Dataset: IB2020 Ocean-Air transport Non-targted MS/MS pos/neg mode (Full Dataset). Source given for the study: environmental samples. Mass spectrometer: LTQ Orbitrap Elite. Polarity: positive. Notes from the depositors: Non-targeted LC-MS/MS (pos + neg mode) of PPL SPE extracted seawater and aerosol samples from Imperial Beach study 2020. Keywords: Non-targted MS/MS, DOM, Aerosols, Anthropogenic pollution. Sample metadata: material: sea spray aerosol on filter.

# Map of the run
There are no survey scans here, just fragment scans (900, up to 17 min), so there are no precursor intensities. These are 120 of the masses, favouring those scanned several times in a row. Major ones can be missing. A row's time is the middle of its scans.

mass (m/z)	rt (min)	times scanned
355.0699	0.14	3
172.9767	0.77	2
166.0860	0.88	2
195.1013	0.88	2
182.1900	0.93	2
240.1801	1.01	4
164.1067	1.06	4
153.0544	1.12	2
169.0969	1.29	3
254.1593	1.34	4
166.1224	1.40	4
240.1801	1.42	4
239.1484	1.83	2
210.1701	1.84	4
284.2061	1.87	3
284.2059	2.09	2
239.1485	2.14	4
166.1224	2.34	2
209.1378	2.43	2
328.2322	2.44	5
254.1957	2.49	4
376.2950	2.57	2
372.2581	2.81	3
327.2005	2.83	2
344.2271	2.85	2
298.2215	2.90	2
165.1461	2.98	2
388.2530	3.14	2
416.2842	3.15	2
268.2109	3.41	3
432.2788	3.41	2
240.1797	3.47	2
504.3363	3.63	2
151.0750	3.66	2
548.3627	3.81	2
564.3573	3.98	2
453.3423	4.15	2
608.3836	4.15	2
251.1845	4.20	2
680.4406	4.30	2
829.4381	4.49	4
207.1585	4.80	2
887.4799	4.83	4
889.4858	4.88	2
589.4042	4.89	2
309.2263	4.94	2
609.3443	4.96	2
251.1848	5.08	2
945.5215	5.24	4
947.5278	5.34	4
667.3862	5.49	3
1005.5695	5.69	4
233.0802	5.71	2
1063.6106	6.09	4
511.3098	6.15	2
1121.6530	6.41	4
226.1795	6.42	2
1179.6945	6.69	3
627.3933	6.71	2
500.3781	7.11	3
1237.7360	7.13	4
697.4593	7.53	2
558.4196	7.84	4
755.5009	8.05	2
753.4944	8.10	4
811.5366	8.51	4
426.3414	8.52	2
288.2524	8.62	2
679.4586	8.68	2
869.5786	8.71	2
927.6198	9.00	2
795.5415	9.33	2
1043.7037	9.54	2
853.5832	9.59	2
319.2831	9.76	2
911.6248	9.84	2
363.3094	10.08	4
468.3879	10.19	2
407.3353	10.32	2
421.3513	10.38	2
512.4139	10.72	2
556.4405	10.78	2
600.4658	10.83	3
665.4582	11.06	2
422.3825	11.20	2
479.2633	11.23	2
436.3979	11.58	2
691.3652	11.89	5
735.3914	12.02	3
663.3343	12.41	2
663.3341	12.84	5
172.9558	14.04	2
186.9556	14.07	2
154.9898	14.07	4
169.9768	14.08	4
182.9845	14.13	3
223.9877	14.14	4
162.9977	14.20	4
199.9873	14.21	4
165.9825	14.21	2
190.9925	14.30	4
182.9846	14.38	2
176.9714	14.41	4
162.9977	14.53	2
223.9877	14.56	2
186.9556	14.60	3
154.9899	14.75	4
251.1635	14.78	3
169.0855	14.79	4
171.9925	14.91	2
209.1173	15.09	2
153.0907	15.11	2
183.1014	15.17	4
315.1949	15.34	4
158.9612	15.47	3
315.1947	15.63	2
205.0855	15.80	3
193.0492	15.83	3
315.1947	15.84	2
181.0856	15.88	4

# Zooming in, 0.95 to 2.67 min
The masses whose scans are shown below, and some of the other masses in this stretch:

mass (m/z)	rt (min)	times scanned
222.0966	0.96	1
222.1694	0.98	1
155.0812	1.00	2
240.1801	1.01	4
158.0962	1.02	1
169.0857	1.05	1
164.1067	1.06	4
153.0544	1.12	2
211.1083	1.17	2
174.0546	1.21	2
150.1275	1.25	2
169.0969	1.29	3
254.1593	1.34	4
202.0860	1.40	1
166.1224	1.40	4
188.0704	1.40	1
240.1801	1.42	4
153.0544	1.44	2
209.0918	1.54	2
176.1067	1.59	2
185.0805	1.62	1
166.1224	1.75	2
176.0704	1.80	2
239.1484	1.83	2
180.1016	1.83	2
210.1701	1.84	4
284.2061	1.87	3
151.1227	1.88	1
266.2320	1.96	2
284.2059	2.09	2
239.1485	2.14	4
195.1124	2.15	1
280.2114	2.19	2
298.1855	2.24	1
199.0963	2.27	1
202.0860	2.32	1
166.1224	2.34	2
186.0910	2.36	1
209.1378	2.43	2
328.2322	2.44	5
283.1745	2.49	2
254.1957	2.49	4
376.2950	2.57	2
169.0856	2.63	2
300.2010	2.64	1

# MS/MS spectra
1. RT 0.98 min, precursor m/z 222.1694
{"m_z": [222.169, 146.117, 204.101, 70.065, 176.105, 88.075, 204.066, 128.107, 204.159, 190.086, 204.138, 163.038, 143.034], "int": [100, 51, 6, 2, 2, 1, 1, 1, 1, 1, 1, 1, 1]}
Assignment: Likely formula C10H23NO4 ([M+H]+, ion C10H24NO4+). Confidence 0.96.
Fragment ions: 146.117 = C7H16NO2+ loss of C3H8O2; 222.169 = precursor

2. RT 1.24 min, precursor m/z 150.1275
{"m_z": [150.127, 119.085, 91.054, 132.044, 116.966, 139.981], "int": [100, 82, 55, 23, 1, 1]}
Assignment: Composition C10H16N+; not identified further. Confidence 1.00. Class: Benzene and substituted derivatives.
Fragment ions: 91.054 = C7H7+ loss of C3H9N; 119.085 = C9H11+ loss of CH5N; 150.127 = precursor

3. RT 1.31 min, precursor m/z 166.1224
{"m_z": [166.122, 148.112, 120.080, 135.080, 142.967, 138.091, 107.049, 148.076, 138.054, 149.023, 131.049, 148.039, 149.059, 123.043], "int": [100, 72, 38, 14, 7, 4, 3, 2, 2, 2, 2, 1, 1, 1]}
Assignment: Composition C10H16NO+; not identified further. Confidence 1.00.
Fragment ions: 120.080 = C8H10N+ loss of C2H6O; 135.080 = C9H11O+ loss of CH5N; 138.091 = C8H12NO+ loss of C2H4; 148.112 = C10H14N+ loss of H2O; 166.122 = precursor

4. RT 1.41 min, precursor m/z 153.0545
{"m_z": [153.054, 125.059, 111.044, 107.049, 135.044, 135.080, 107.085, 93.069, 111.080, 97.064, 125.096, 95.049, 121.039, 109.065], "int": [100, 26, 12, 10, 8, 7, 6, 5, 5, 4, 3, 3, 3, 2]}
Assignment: Composition C8H9O3+; not identified further. Confidence 1.00.
Fragment ions: 95.049 = C6H7O+ loss of C2H2O2; 97.064 = C6H9O+ loss of C2O2; 107.049 = C7H7O+ loss of CH2O2; 109.065 = C7H9O+ loss of CO2; 111.044 = C6H7O2+ loss of C2H2O; 125.059 = C7H9O2+ loss of CO; 135.044 = C8H7O2+ loss of H2O; 153.054 = precursor

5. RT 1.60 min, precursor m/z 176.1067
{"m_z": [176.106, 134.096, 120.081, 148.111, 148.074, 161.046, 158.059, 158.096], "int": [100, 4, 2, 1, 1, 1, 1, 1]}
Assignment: Composition C11H14NO+; not identified further. Confidence 1.00.
Fragment ions: 120.081 = C8H10N+ loss of C3H4O; 134.096 = C9H12N+ loss of C2H2O; 148.074 = C9H10NO+ loss of C2H4; 148.111 = C10H14N+ loss of CO; 158.096 = C11H12N+ loss of H2O; 176.106 = precursor

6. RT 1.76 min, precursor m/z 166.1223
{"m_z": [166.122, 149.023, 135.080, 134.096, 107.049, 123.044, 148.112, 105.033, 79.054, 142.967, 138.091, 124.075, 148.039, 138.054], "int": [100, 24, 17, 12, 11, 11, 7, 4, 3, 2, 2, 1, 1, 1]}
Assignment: Composition C10H16NO+; not identified further. Confidence 0.99.
Fragment ions: 79.054 = C6H7+ loss of C4H9NO; 107.049 = C7H7O+ loss of C3H9N; 124.075 = C7H10NO+ loss of C3H6; 134.096 = C9H12N+ loss of CH4O; 135.080 = C9H11O+ loss of CH5N; 138.091 = C8H12NO+ loss of C2H4; 148.112 = C10H14N+ loss of H2O; 166.122 = precursor

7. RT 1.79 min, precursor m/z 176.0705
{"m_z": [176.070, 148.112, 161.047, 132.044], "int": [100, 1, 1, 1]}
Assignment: Likely formula C10H9NO2 ([M+H]+, ion C10H10NO2+). Confidence 0.82.
Fragment ions: 132.044 = C8H6NO+ loss of C2H4O; 161.047 = C9H7NO2+•; 176.070 = precursor

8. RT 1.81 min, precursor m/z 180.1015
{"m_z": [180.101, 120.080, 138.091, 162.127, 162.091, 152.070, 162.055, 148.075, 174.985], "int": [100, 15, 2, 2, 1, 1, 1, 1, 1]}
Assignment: Composition C10H14NO2+; not identified further. Confidence 1.00.
Fragment ions: 120.080 = C8H10N+ loss of C2H4O2; 138.091 = C8H12NO+ loss of C2H2O; 148.075 = C9H10NO+ loss of CH4O; 152.070 = C8H10NO2+ loss of C2H4; 162.091 = C10H12NO+ loss of H2O; 180.101 = precursor

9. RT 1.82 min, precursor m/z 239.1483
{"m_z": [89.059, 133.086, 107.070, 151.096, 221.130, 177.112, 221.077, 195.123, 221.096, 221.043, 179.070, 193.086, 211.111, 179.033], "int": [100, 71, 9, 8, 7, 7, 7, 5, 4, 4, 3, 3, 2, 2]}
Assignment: [M+H]+ of C10H22O6; best candidate, uncertain: pentaethylene glycol, OCCOCCOCCOCCOCCO. Confidence 0.60.
Candidates for C10H22O6 [M+H]+, with the chance of each: pentaethylene glycol, OCCOCCOCCOCCOCCO, p=0.60; something else, p=0.40
Fragment ions: 89.059 = C4H9O2+; 107.070 = C4H11O3+; 133.086 = C6H13O3+; 151.096 = C6H15O4+ loss of C4H8O2; 177.112 = C8H17O4+ loss of C2H6O2; 195.123 = C8H19O5+ loss of C2H4O

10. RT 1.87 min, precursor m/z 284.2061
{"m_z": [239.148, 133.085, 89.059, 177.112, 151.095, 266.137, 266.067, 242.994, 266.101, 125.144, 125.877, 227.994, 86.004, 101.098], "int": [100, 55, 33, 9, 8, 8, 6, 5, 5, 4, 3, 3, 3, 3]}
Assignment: Best ion formula, uncertain: C12H30NO6+. This scan alone may not settle the call. Confidence 0.75.
Fragment ions: 89.059 = C4H9O2+; 133.085 = C6H13O3+; 151.095 = C6H15O4+; 239.148 = C10H23O6+ loss of C2H7N

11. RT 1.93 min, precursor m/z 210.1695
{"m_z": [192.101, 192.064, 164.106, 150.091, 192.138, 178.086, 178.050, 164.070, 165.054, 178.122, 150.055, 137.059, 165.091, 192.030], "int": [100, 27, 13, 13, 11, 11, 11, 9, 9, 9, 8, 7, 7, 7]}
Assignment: Best ion formula, uncertain: C9H24NO4+. This ion alone may not settle the call.

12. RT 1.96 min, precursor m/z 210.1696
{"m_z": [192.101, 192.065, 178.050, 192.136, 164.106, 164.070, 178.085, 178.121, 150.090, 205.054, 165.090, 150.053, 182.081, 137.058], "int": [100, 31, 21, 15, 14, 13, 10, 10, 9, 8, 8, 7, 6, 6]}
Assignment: Best ion formula, uncertain: C9H24NO4+. This ion alone may not settle the call.

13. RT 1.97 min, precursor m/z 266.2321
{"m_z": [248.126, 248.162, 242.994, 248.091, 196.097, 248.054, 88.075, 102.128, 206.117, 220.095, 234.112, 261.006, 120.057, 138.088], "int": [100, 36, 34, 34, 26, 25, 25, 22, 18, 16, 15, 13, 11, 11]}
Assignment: By mass alone: 102.128 C6H16N+.

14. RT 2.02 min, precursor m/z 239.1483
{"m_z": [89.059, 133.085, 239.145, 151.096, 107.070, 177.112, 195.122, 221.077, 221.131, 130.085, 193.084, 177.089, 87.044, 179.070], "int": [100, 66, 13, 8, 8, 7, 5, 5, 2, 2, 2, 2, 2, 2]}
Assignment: Composition C10H23O6+; not identified further. Confidence 1.00. Class: Organooxygen compounds. Possibly formed in the source.
Fragment ions: 89.059 = C4H9O2+; 107.070 = C4H11O3+; 133.085 = C6H13O3+; 151.096 = C6H15O4+ loss of C4H8O2; 177.112 = C8H17O4+ loss of C2H6O2; 195.122 = C8H19O5+ loss of C2H4O; 239.145 = precursor

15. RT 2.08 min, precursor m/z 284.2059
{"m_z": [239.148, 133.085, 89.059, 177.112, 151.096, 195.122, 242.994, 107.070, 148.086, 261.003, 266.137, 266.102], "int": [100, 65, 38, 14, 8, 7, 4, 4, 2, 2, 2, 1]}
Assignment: Likely formula C12H26O6 ([M+NH4]+, ion C12H30NO6+). Confidence 0.91. Class: Organooxygen compounds.
Candidates for C12H26O6 [M+NH4]+, with the chance of each: 3,6,9,12,15-Pentaoxaheptadecan-1-ol, CCOCCOCCOCCOCCOCCO, p=0.52; something else, p=0.48
Fragment ions: 89.059 = C4H9O2+; 133.085 = C6H13O3+; 151.096 = C6H15O4+; 195.122 = C8H19O5+ loss of C4H11NO; 239.148 = C10H23O6+ loss of C2H7N

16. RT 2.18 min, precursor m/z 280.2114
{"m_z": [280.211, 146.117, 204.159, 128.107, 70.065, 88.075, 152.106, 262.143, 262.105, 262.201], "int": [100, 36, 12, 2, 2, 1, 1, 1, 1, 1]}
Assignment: Likely formula C13H29NO5 ([M+H]+, ion C13H30NO5+). Confidence 0.86.
Fragment ions: 70.065 = C4H8N+; 88.075 = C4H10NO+; 128.107 = C7H14NO+; 146.117 = C7H16NO2+; 204.159 = C10H22NO3+ loss of C3H8O2; 280.211 = precursor

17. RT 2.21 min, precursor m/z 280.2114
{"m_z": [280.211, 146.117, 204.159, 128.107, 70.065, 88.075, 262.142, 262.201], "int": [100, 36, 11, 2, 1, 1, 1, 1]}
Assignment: Likely formula C13H29NO5 ([M+H]+, ion C13H30NO5+). Confidence 0.86.
Fragment ions: 70.065 = C4H8N+; 128.107 = C7H14NO+; 146.117 = C7H16NO2+; 204.159 = C10H22NO3+ loss of C3H8O2; 280.211 = precursor

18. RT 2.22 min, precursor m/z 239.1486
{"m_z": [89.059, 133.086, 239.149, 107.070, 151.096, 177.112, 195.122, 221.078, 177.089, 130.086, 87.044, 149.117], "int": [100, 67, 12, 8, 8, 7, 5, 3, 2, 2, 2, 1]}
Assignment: [M+H]+ of C10H22O6; best candidate, uncertain: pentaethylene glycol, OCCOCCOCCOCCOCCO. Confidence 0.61. Class: Organooxygen compounds.
Candidates for C10H22O6 [M+H]+, with the chance of each: pentaethylene glycol, OCCOCCOCCOCCOCCO, p=0.61; something else, p=0.39
Fragment ions: 89.059 = C4H9O2+; 107.070 = C4H11O3+; 133.086 = C6H13O3+; 151.096 = C6H15O4+ loss of C4H8O2; 177.112 = C8H17O4+ loss of C2H6O2; 195.122 = C8H19O5+ loss of C2H4O; 239.149 = precursor

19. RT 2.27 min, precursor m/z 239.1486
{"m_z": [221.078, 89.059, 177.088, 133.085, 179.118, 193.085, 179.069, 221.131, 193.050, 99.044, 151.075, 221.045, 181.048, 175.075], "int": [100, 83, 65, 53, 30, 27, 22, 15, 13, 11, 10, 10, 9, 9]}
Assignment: Composition C10H23O6+; not identified further. This scan alone may not settle the call.

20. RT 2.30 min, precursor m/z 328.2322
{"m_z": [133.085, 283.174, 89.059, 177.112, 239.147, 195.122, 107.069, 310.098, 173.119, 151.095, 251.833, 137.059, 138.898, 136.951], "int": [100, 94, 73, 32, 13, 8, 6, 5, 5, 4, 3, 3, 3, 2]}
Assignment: [M+NH4]+ of C14H30O7; best candidate, uncertain: CCOCCOCCOCCOCCOCCOCCO. Confidence 0.62.
Candidates for C14H30O7 [M+NH4]+, with the chance of each: CCOCCOCCOCCOCCOCCOCCO, p=0.62; something else, p=0.38
Fragment ions: 89.059 = C4H9O2+; 107.069 = C4H11O3+; 133.085 = C6H13O3+; 151.095 = C6H15O4+; 177.112 = C8H17O4+; 195.122 = C8H19O5+; 239.147 = C10H23O6+ loss of C4H11NO; 283.174 = C12H27O7+ loss of C2H7N

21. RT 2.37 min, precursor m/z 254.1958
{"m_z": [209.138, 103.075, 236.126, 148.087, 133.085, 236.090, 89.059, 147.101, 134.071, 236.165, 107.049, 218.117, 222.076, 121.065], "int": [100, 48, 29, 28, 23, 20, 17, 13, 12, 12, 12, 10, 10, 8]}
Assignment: Likely formula C11H24O5 ([M+NH4]+, ion C11H28NO5+). Confidence 0.80. Class: Organooxygen compounds.
Candidates for C11H24O5 [M+NH4]+, with the chance of each: 1-[2-[2-(2-ethoxyethoxy)ethoxy]ethoxy]-2-methoxyethane, CCOCCOCCOCCOCCOC, p=0.15; something else, p=0.85
Fragment ions: 89.059 = C4H9O2+; 103.075 = C5H11O2+; 107.049 = C7H7O+; 121.065 = C8H9O+; 133.085 = C6H13O3+; 209.138 = C9H21O5+ loss of C2H7N

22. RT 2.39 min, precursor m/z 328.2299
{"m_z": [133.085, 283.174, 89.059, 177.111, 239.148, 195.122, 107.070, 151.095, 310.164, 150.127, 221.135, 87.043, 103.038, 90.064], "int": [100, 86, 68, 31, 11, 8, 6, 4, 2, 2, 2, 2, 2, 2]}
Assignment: By mass alone: 107.070 C4H11O3+, 89.059 C4H9O2+. Possible markers: 89.059 (polyethylene glycol unit).

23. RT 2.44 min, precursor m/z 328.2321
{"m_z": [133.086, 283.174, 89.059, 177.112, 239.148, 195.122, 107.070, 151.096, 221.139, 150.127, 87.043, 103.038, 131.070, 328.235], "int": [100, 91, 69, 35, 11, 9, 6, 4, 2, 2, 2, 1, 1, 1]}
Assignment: [M+NH4]+ of C14H30O7; best candidate, uncertain: CCOCCOCCOCCOCCOCCOCCO. Confidence 0.63.
Candidates for C14H30O7 [M+NH4]+, with the chance of each: CCOCCOCCOCCOCCOCCOCCO, p=0.63; something else, p=0.37
Fragment ions: 89.059 = C4H9O2+; 107.070 = C4H11O3+; 133.086 = C6H13O3+; 151.096 = C6H15O4+; 177.112 = C8H17O4+; 195.122 = C8H19O5+; 239.148 = C10H23O6+ loss of C4H11NO; 283.174 = C12H27O7+ loss of C2H7N; 328.235 = precursor

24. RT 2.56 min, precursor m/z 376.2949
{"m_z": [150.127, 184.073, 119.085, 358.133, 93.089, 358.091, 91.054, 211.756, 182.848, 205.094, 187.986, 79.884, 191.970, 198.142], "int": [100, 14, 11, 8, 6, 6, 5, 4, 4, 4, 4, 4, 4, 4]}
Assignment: Best ion formula, uncertain: C22H38N3O2+. This scan alone may not settle the call. Confidence 0.77.
Fragment ions: 91.054 = C7H7+; 119.085 = C9H11+; 150.127 = C10H16N+

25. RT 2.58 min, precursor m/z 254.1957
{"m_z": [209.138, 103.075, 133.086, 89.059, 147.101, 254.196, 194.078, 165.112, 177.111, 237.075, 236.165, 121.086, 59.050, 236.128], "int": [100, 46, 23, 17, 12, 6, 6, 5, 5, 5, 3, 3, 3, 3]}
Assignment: Likely formula C11H24O5 ([M+NH4]+, ion C11H28NO5+). Confidence 0.76. Class: Organooxygen compounds.
Candidates for C11H24O5 [M+NH4]+, with the chance of each: 1-[2-[2-(2-ethoxyethoxy)ethoxy]ethoxy]-2-methoxyethane, CCOCCOCCOCCOCCOC, p=0.21; something else, p=0.79
Fragment ions: 89.059 = C4H9O2+; 103.075 = C5H11O2+; 133.086 = C6H13O3+; 165.112 = C7H17O4+ loss of C4H11NO; 177.111 = C8H17O4+; 209.138 = C9H21O5+ loss of C2H7N; 254.196 = precursor

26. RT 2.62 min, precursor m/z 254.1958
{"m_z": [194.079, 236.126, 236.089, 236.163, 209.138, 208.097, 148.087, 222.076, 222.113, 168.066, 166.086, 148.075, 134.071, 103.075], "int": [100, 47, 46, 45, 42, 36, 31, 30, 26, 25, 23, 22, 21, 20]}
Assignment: Best ion formula, uncertain: C11H28NO5+. This scan alone may not settle the call.

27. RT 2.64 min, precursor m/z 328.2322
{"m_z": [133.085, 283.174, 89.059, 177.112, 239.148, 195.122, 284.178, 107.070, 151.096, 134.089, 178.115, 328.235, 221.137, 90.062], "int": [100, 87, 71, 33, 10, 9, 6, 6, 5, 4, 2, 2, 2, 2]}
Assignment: [M+NH4]+ of C14H30O7; best candidate, uncertain: CCOCCOCCOCCOCCOCCOCCO. Confidence 0.63. Class: Organooxygen compounds.
Candidates for C14H30O7 [M+NH4]+, with the chance of each: CCOCCOCCOCCOCCOCCOCCO, p=0.63; something else, p=0.37
Fragment ions: 89.059 = C4H9O2+; 107.070 = C4H11O3+; 133.085 = C6H13O3+; 151.096 = C6H15O4+; 177.112 = C8H17O4+; 195.122 = C8H19O5+; 239.148 = C10H23O6+ loss of C4H11NO; 283.174 = C12H27O7+ loss of C2H7N; 328.235 = precursor

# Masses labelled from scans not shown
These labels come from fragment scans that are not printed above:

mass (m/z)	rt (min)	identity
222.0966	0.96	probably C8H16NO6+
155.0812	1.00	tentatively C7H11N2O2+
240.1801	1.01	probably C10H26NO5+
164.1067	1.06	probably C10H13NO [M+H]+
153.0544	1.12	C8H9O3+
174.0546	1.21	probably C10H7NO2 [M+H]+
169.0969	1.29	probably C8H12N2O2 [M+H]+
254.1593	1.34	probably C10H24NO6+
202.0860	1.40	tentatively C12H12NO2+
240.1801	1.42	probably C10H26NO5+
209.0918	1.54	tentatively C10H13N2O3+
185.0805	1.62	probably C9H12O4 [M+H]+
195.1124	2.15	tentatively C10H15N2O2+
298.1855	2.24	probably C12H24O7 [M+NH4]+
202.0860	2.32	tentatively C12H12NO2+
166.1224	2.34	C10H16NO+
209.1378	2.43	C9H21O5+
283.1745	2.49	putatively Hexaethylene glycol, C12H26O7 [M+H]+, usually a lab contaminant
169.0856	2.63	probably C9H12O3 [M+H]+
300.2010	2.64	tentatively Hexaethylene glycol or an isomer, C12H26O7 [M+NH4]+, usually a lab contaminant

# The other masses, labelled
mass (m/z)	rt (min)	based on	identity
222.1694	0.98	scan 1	probably C10H23NO4 [M+H]+
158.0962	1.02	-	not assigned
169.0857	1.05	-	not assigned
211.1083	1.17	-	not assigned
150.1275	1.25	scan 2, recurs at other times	C10H16N+ (perhaps background, or a peak's tail)
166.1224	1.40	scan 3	C10H16NO+
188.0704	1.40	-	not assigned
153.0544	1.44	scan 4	C8H9O3+
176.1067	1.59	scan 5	C11H14NO+
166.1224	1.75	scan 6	C10H16NO+
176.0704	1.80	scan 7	probably C10H9NO2 [M+H]+
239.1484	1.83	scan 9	tentatively pentaethylene glycol, C10H22O6 [M+H]+, usually a lab contaminant
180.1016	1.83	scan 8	C10H14NO2+
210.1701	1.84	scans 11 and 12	tentatively C9H24NO4+
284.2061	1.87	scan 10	tentatively C12H30NO6+
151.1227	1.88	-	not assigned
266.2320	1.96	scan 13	not assigned
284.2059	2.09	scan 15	probably C12H26O6 [M+NH4]+, in a PEG-type series, so probably a contaminant
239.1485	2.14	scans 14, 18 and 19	tentatively pentaethylene glycol, C10H22O6 [M+H]+, usually a lab contaminant
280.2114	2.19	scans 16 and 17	probably C13H29NO5 [M+H]+
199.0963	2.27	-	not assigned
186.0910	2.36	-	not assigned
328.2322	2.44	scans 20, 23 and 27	tentatively CCOCCOCCOCCOCCOCCOCCO, C14H30O7 [M+NH4]+, usually a lab contaminant
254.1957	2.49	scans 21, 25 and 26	probably C11H24O5 [M+NH4]+
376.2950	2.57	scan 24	tentatively C22H38N3O2+